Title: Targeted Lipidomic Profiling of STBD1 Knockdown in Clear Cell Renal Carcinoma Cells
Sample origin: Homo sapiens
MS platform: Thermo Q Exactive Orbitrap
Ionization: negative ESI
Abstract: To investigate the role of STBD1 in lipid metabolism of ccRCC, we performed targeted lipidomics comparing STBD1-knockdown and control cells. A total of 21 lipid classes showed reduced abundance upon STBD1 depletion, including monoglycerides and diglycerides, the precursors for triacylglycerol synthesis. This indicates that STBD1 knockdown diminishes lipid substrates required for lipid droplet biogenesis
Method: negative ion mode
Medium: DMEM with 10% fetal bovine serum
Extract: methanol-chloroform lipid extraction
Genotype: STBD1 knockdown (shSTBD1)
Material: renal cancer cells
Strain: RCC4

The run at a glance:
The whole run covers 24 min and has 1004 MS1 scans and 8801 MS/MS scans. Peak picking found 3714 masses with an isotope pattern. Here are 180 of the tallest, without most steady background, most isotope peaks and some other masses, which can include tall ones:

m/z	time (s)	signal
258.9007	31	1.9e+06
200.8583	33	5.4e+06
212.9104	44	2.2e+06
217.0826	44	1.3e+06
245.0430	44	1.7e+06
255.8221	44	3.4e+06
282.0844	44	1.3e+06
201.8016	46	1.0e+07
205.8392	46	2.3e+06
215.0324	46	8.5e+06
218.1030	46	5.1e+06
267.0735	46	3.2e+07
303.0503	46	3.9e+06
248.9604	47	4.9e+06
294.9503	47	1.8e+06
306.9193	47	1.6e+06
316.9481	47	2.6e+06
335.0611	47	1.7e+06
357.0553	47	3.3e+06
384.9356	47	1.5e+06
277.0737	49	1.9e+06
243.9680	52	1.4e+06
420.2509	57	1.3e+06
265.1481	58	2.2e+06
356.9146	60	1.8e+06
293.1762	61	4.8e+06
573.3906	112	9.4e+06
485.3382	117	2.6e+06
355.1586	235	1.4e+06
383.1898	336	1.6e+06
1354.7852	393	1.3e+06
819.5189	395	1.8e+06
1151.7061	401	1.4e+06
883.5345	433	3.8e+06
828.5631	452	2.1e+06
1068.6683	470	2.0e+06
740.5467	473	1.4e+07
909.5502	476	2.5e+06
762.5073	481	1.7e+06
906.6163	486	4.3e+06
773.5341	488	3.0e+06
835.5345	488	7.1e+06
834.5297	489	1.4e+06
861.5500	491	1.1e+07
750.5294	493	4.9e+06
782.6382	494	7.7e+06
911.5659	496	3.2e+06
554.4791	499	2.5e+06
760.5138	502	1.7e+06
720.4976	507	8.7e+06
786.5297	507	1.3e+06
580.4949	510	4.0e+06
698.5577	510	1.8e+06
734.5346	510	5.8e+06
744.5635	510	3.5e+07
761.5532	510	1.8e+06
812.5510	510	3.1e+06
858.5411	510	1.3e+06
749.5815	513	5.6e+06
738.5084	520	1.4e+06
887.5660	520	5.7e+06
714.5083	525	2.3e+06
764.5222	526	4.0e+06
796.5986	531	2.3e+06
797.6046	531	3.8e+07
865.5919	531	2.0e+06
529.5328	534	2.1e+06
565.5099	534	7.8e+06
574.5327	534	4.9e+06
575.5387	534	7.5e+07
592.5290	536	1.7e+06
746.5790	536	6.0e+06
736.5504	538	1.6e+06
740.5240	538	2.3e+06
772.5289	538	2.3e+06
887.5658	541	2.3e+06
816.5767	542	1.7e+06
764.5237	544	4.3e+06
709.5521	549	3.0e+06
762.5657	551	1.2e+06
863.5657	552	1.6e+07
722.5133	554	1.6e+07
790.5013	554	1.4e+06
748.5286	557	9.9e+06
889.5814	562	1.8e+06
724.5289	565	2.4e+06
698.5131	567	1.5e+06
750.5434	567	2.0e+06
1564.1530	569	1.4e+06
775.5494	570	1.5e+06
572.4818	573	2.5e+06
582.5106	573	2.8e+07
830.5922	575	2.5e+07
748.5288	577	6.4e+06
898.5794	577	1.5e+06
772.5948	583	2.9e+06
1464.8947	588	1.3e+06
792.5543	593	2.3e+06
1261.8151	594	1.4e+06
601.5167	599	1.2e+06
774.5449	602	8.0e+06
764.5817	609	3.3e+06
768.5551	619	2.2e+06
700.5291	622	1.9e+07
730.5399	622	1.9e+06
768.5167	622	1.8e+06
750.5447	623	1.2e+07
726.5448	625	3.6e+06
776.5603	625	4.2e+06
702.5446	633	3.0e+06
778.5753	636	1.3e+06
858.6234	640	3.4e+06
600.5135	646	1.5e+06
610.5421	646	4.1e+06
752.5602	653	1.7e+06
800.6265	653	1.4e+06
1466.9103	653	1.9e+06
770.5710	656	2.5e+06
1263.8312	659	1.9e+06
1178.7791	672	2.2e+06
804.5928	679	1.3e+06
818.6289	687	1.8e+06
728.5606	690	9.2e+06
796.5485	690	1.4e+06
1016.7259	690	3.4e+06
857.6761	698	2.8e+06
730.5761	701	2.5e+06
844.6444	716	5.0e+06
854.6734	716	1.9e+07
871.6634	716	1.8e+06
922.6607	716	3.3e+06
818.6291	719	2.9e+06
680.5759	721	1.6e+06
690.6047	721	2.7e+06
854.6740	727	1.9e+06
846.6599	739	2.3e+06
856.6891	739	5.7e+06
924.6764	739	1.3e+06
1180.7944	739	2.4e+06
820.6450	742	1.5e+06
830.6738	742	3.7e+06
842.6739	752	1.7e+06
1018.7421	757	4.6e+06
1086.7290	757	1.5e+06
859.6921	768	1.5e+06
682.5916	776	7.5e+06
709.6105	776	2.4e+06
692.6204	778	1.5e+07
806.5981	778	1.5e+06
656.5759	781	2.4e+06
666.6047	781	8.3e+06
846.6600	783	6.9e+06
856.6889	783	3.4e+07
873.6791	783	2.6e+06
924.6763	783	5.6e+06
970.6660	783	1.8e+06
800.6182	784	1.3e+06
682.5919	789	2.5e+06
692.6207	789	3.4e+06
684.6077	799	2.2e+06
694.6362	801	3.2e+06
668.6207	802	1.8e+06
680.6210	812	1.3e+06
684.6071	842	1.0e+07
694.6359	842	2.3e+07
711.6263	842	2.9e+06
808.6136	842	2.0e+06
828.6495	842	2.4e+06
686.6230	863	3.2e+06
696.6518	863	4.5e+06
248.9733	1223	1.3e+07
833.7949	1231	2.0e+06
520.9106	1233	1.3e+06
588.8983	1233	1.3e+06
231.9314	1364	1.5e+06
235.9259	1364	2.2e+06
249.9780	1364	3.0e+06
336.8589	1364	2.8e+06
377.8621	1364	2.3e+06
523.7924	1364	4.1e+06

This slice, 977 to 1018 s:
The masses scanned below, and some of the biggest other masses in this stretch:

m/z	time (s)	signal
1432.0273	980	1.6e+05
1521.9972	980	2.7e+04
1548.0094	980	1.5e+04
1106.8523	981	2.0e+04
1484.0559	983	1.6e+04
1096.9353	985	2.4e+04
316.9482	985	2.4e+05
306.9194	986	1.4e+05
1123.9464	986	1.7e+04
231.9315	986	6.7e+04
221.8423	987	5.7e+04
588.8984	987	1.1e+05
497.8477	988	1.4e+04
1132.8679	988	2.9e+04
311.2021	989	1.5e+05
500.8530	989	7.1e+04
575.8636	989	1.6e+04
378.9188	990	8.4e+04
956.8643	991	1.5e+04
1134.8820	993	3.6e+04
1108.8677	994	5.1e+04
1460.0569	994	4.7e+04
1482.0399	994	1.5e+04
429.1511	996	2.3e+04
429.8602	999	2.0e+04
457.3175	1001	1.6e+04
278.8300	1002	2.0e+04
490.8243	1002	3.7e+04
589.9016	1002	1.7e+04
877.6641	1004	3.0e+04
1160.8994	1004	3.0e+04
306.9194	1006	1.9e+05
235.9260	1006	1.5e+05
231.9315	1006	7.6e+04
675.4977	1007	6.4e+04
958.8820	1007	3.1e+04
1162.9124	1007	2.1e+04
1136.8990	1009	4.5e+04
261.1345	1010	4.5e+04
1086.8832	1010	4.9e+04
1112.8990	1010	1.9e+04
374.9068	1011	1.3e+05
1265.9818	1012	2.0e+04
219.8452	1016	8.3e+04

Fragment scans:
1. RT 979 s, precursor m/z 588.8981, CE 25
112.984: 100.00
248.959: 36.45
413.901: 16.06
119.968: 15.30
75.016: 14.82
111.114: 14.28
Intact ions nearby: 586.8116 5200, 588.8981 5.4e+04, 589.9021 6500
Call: Likely inorganic or metal-containing ion.

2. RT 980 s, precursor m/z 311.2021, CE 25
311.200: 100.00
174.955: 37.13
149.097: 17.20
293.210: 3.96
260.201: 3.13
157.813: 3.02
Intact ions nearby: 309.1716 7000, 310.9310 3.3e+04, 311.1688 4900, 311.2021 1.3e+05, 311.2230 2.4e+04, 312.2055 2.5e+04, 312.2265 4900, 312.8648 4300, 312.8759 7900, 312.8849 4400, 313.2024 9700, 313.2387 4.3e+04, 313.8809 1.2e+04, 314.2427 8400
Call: Tentative composition C21H27O2-.

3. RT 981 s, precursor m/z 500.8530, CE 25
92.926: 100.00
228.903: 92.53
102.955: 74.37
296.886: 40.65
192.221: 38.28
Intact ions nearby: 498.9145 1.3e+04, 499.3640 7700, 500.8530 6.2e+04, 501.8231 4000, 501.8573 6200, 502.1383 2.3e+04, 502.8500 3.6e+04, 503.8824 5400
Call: Likely inorganic or metal-containing ion.

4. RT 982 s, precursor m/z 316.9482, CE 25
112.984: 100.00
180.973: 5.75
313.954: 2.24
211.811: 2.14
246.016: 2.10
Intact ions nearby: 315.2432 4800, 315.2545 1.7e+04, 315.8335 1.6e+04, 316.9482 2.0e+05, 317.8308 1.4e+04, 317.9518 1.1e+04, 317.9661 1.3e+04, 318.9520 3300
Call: Likely inorganic or metal-containing ion.

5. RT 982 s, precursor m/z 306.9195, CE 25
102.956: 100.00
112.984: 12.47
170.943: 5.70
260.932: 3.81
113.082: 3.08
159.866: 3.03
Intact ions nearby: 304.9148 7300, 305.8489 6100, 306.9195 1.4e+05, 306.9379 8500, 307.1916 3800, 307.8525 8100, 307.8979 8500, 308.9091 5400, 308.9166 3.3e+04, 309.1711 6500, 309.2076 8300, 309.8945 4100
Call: Likely inorganic or metal-containing ion.

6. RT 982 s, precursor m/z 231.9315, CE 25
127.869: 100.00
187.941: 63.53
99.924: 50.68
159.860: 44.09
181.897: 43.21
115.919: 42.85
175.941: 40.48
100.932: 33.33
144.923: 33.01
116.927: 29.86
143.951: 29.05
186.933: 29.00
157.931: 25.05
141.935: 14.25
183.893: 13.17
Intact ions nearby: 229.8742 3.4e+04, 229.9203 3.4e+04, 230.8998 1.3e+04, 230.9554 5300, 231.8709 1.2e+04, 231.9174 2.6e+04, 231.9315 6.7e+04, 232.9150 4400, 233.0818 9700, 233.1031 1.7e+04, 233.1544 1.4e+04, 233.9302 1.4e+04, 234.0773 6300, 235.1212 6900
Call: Likely inorganic or metal-containing ion.

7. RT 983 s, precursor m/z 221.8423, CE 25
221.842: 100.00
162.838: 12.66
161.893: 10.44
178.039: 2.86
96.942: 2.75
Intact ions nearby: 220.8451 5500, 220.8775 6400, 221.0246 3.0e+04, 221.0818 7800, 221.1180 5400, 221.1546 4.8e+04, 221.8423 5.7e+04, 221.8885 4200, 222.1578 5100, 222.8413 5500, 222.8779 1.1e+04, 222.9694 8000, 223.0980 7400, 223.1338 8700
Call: Likely inorganic or metal-containing ion.

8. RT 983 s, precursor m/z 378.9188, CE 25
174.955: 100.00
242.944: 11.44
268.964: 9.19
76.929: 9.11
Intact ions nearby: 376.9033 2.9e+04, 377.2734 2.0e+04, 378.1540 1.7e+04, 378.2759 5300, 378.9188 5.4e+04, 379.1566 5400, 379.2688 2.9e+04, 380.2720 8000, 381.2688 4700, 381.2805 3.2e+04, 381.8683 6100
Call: Likely inorganic or metal-containing ion.

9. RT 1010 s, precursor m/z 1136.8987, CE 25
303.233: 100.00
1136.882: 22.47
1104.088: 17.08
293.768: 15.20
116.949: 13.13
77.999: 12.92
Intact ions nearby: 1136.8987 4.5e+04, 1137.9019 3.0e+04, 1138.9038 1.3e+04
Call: Tentatively the lipid PC 62:8 (C70H124NO8P, [M-H]-).
Fragment ions:
- m/z 77.999 C4NO-
- m/z 303.233 C20H31O2-

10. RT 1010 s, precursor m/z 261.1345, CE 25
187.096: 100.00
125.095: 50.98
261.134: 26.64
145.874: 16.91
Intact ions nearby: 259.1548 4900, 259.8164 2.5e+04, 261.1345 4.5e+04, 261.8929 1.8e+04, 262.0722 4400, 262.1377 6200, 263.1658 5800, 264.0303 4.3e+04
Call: Tentative composition C12H21O6-.

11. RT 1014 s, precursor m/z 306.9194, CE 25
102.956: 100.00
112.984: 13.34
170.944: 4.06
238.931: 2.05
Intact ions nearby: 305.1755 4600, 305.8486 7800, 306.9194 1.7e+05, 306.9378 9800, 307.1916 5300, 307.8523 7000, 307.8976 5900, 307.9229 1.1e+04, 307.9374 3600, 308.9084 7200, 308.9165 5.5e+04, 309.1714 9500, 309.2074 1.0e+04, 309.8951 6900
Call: Likely inorganic or metal-containing ion.

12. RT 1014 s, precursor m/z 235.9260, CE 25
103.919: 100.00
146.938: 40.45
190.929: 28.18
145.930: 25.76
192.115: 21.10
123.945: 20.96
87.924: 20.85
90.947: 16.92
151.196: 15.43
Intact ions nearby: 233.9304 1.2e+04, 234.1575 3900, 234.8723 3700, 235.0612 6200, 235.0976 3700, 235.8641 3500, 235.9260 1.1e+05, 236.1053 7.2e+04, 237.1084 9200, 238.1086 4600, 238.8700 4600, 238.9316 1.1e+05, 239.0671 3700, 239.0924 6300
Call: Likely inorganic or metal-containing ion.

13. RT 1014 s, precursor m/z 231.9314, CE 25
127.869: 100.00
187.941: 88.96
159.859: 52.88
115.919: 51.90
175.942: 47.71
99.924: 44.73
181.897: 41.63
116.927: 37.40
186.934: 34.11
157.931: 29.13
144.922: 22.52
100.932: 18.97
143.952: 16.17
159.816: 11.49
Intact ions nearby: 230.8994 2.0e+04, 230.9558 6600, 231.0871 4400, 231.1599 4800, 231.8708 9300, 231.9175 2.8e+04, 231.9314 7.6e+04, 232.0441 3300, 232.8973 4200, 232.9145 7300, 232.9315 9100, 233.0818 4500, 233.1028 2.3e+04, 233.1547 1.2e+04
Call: Likely inorganic or metal-containing ion.

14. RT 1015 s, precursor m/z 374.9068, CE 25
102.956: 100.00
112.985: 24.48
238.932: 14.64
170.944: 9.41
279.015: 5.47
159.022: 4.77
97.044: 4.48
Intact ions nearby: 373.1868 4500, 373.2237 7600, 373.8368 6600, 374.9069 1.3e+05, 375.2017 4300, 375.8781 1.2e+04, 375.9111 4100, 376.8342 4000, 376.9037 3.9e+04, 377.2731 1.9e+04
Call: Reads as salt cluster ion (C5H5O10ClNa5-).

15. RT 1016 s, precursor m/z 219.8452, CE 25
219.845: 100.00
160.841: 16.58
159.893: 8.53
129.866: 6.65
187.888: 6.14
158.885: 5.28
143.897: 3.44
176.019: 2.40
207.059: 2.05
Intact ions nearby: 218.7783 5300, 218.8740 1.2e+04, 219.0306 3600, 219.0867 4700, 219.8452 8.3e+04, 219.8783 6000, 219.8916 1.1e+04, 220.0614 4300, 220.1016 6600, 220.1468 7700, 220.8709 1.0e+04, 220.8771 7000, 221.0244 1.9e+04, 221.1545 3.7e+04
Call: Likely inorganic or metal-containing ion.

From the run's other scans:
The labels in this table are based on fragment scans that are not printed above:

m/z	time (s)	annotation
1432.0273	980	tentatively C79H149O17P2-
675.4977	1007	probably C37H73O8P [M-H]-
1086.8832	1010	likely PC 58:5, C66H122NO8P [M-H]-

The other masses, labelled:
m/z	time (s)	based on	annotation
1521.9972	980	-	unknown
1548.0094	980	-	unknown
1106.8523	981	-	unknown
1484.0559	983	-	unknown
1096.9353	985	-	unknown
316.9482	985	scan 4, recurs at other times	probably an inorganic or metal-containing ion (perhaps background, or a peak's tail)
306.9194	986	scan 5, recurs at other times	probably an inorganic or metal-containing ion (perhaps background, or a peak's tail)
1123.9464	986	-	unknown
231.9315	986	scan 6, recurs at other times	probably an inorganic or metal-containing ion (perhaps background, or a peak's tail)
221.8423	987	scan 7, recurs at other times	probably an inorganic or metal-containing ion (perhaps background, or a peak's tail)
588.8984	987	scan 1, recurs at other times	probably an inorganic or metal-containing ion (perhaps background, or a peak's tail)
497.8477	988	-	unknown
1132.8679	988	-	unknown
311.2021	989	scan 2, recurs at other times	tentatively C21H27O2- (perhaps background, or a peak's tail)
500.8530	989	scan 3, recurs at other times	probably an inorganic or metal-containing ion (perhaps background, or a peak's tail)
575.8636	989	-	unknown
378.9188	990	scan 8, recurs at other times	probably an inorganic or metal-containing ion (perhaps background, or a peak's tail)
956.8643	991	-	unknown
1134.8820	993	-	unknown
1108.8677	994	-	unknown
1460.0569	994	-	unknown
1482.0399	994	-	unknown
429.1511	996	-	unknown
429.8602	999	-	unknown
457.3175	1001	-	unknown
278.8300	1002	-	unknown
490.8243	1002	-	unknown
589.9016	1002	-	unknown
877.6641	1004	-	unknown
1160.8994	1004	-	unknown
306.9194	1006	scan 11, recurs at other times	probably an inorganic or metal-containing ion (perhaps background, or a peak's tail)
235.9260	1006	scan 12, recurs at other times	probably an inorganic or metal-containing ion (perhaps background, or a peak's tail)
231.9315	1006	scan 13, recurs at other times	probably an inorganic or metal-containing ion (perhaps background, or a peak's tail)
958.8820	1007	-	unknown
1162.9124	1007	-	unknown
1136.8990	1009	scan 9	tentatively PC 62:8, C70H124NO8P [M-H]-
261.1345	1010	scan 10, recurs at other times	tentatively C12H21O6- (perhaps background, or a peak's tail)
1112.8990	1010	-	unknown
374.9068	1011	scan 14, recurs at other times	probably a salt cluster ion (perhaps background, or a peak's tail)
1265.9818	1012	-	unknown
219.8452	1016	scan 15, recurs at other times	probably an inorganic or metal-containing ion (perhaps background, or a peak's tail)